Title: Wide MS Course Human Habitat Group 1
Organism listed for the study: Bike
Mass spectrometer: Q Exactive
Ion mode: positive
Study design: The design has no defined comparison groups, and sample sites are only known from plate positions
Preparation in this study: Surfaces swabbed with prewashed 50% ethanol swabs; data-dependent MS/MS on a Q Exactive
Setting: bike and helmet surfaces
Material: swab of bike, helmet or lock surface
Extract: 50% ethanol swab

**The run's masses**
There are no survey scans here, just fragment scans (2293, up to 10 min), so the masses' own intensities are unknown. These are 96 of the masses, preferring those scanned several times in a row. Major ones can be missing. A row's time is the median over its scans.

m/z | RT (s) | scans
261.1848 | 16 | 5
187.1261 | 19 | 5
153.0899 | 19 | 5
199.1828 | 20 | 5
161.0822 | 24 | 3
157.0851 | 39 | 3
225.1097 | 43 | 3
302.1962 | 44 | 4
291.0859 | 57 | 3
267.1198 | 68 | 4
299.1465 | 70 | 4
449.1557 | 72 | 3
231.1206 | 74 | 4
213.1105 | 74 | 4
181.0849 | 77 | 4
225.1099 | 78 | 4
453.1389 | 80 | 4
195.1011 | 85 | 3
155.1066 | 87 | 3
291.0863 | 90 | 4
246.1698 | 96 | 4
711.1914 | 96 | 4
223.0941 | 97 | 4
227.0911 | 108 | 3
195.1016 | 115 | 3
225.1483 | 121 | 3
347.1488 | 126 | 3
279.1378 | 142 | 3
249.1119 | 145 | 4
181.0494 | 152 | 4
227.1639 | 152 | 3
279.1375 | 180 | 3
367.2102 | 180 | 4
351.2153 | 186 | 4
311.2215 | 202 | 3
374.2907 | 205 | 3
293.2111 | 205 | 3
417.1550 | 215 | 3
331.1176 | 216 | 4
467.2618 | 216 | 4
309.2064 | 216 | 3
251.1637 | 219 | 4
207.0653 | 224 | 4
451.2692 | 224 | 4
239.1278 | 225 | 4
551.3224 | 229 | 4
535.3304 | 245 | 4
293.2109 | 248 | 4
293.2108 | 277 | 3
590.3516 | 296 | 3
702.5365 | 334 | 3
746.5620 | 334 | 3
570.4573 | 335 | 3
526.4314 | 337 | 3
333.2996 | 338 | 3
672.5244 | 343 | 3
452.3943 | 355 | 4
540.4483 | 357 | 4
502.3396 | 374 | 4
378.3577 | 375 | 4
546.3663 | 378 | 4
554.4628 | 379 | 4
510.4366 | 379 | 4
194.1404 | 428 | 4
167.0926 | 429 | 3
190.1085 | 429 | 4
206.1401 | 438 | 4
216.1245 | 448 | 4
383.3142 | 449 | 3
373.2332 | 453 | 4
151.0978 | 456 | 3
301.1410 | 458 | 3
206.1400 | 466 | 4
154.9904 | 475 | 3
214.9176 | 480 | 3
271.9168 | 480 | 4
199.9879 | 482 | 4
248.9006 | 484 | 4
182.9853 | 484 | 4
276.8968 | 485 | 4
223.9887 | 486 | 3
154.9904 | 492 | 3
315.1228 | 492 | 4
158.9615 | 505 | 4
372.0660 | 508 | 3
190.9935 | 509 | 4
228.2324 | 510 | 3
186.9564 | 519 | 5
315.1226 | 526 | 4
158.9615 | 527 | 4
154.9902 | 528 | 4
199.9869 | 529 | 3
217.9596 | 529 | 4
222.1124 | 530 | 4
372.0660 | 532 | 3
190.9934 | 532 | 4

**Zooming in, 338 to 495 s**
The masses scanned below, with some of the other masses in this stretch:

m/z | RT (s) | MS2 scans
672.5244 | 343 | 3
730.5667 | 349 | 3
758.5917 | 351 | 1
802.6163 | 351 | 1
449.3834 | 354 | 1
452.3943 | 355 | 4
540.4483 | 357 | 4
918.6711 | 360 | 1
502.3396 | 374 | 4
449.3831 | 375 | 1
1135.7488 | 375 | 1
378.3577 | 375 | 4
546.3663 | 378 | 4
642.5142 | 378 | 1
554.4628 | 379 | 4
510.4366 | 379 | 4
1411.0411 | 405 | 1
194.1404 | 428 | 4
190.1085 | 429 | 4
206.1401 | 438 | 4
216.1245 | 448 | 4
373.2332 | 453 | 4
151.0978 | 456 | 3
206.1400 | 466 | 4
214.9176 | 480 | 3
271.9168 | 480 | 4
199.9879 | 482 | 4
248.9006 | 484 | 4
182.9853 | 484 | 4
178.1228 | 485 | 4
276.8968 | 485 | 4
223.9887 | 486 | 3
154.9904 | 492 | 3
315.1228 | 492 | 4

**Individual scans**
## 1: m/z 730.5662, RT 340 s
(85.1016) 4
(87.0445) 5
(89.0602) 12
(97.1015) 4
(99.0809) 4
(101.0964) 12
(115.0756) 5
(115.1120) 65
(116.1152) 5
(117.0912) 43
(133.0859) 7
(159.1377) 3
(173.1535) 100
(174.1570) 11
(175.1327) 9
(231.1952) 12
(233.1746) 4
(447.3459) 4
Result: C37H80NO12+; most likely C37H76O12 as [M+NH4]+. No structure assigned. Likely class: Organooxygen compounds.
Structure candidates for C37H76O12 [M+NH4]+, most likely first: CCCCOCC(C)OCC(C)OCC(C)OCC(C)OCC(C)OCC(C)OCC(C)OCC(C)OCC(C)OCC(C)OCC(C)O: 38%; CCCCOC(C)COC(C)COC(C)COC(C)COC(C)COC(C)COC(C)COC(C)COC(C)COC(C)COC(C)CO: 13%; CCCCOCCCOCCCOCCCOCCCOCCCOCCCOCCCOCCCOCCCOCCCOCCCO: 3%; something else: 46%
Peak assignments: 231.1952 C13H27O3+; 175.1327 C9H19O3+; 173.1535 C10H21O2+; 133.0859 C6H13O3+; 117.0912 C6H13O2+; 115.1120 C7H15O+; 115.0756 C6H11O2+; 101.0964 C6H13O+; 97.1015 C7H13+; 89.0602 C4H9O2+; 87.0445 C4H7O2+

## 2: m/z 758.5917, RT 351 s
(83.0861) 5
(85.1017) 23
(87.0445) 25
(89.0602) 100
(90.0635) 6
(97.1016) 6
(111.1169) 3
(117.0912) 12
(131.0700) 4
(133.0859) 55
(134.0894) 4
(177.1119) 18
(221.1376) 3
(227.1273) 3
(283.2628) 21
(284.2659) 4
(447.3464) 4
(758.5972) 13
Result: Small ions: 133.0859 C6H13O3+, 117.0912 C6H13O2+, 97.1016 C7H13+, 89.0602 C4H9O2+, 87.0445 C4H7O2+, 85.1017 C6H13+.

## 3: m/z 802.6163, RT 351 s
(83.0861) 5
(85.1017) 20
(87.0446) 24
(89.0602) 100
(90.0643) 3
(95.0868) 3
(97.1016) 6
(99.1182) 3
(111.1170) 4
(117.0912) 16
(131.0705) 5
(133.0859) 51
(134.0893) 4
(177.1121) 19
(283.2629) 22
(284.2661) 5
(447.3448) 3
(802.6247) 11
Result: Small ions: 133.0859 C6H13O3+, 131.0705 C6H11O3+, 117.0912 C6H13O2+, 97.1016 C7H13+, 89.0602 C4H9O2+, 87.0446 C4H7O2+, 85.1017 C6H13+.

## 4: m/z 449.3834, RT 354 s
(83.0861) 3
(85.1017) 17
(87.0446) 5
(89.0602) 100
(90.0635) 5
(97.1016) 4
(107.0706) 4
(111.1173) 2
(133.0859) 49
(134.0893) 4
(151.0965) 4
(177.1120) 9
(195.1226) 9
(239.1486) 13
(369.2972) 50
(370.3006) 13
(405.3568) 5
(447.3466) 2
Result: [M+H]+ of C25H52O6; a weak lead is CCCCCCCCCCCCCCCOCCOCCOCCOCCOCCO or something close to it. Likely class: Organooxygen compounds.
Peak assignments: 405.3568 C23H49O5+; 239.1486 C10H23O6+; 195.1226 C8H19O5+; 151.0965 C6H15O4+; 87.0446 C4H7O2+; 85.1017 C6H13+

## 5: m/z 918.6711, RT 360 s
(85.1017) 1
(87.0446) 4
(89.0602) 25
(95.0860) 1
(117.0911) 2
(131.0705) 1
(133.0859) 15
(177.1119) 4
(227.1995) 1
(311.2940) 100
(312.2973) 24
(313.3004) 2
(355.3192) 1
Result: [M+NH4]+ of C46H92O16; probably CCCCCCCCCCCCCCCCCC(=O)OCCOCCOCCOCCOCCOCCOCCOCCOCCOCCOCCOCCOCCOCCO or a near isomer. Likely class: Fatty Acyls.
Peak assignments: 311.2940 C20H39O2+; 177.1119 C8H17O4+; 133.0859 C6H13O3+; 89.0602 C4H9O2+

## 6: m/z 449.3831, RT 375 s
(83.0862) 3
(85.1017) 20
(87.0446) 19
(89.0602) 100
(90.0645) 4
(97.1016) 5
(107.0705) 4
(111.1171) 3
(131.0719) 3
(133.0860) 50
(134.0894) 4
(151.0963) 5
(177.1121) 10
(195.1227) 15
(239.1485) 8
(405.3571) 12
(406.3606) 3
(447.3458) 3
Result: [M+H]+ of C25H52O6; a weak lead is CCCCCCCCCCCCCCCOCCOCCOCCOCCOCCO or something close to it. Likely class: Organooxygen compounds.
Peak assignments: 405.3571 C23H49O5+; 239.1485 C10H23O6+; 195.1227 C8H19O5+; 151.0963 C6H15O4+; 107.0705 C4H11O3+; 97.1016 C7H13+; 87.0446 C4H7O2+; 85.1017 C6H13+

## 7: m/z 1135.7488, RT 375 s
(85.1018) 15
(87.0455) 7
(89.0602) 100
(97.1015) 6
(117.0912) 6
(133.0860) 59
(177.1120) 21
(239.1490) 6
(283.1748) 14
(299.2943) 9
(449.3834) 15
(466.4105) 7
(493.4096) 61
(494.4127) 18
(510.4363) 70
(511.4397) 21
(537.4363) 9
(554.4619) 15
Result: Small ions: 133.0860 C6H13O3+, 117.0912 C6H13O2+, 97.1015 C7H13+, 89.0602 C4H9O2+, 85.1018 C6H13+.

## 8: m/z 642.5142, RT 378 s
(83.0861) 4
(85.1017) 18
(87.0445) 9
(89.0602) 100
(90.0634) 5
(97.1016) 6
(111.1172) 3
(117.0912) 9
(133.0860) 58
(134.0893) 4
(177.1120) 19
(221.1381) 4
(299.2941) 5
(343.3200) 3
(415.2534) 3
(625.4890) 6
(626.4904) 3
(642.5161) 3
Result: [M+NH4]+ of C33H68O10; a weak lead is CCCCCCCCCCCCCCCOCCOCCOCCOCCOCCOCCOCCOCCOCCO or something close to it. Likely class: Organooxygen compounds.
Peak assignments: 642.5161 C33H72NO10+ (precursor); 625.4890 C33H69O10+; 299.2941 C19H39O2+; 177.1120 C8H17O4+; 133.0860 C6H13O3+; 117.0912 C6H13O2+; 97.1016 C7H13+; 89.0602 C4H9O2+; 87.0445 C4H7O2+; 85.1017 C6H13+; 83.0861 C6H11+

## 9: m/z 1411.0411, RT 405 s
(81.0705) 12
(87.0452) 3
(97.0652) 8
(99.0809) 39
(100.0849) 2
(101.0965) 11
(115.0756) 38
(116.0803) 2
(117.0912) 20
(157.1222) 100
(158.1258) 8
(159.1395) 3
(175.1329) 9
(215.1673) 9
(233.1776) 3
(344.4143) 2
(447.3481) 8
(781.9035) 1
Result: Small ions: 157.1222 C9H17O2+, 117.0912 C6H13O2+, 115.0756 C6H11O2+, 101.0965 C6H13O+, 99.0809 C6H11O+, 97.0652 C6H9O+, 81.0705 C6H9+.

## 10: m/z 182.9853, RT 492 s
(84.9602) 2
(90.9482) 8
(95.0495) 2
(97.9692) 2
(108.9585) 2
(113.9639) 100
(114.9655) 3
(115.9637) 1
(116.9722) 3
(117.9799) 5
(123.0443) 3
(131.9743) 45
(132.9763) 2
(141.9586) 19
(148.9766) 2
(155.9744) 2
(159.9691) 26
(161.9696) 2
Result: Likely inorganic or metal-containing ion.

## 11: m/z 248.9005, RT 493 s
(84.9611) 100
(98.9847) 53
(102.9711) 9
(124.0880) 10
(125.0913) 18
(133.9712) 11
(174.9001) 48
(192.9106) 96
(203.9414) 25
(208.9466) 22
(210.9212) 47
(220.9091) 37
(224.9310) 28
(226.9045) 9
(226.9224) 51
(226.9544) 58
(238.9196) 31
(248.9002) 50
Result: Likely inorganic or metal-containing ion.

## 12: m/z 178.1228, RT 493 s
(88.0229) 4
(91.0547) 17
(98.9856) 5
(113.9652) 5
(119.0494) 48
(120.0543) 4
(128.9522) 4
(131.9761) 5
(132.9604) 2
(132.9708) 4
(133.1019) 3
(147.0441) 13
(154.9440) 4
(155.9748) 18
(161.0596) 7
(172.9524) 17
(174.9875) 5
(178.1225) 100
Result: Best ion formula, uncertain: C11H16NO+.
Peak assignments: 178.1225 C11H16NO+ (precursor); 133.1019 C10H13+; 119.0494 C8H7O+; 91.0547 C7H7+

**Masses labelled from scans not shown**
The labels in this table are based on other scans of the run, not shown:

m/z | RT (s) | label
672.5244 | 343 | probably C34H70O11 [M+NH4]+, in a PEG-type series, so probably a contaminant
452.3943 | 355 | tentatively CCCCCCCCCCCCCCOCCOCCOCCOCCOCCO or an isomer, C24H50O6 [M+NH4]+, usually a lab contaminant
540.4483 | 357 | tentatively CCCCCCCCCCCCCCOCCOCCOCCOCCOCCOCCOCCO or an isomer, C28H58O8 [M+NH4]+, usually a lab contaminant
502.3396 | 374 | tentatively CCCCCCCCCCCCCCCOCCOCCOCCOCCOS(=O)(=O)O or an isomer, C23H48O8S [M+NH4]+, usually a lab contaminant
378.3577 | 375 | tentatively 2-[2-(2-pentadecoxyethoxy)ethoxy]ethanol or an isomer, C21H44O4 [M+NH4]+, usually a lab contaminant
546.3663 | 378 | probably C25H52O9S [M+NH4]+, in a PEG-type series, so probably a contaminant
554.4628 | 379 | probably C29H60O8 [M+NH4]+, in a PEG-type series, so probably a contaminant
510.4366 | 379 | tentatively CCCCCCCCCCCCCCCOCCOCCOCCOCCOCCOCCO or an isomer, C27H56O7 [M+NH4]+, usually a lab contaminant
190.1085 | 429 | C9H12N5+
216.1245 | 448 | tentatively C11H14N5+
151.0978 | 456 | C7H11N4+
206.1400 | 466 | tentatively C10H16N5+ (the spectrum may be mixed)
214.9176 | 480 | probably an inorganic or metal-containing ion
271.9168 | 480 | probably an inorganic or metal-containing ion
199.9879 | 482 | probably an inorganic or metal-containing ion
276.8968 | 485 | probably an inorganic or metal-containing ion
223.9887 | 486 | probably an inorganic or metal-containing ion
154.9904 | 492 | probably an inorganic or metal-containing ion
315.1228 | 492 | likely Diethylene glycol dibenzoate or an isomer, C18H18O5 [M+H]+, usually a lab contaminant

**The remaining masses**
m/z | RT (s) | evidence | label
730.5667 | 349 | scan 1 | probably C37H76O12 [M+NH4]+, in a PEG-type series, so probably a contaminant
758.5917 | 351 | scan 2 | unlabelled
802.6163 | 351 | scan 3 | unlabelled
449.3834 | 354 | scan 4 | tentatively CCCCCCCCCCCCCCCOCCOCCOCCOCCOCCO or an isomer, C25H52O6 [M+H]+, usually a lab contaminant
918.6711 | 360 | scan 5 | likely CCCCCCCCCCCCCCCCCC(=O)OCCOCCOCCOCCOCCOCCOCCOCCOCCOCCOCCOCCOCCOCCO or an isomer, C46H92O16 [M+NH4]+, usually a lab contaminant
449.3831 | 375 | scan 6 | tentatively CCCCCCCCCCCCCCCOCCOCCOCCOCCOCCO or an isomer, C25H52O6 [M+H]+, usually a lab contaminant
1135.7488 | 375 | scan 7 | unlabelled
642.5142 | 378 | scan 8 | tentatively CCCCCCCCCCCCCCCOCCOCCOCCOCCOCCOCCOCCOCCOCCO or an isomer, C33H68O10 [M+NH4]+, usually a lab contaminant
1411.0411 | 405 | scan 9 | unlabelled
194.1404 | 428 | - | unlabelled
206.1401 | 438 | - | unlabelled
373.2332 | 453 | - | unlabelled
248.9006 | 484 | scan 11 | probably an inorganic or metal-containing ion
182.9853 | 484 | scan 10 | probably an inorganic or metal-containing ion
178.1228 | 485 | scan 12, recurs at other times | tentatively C11H16NO+ (perhaps background, or a peak's tail)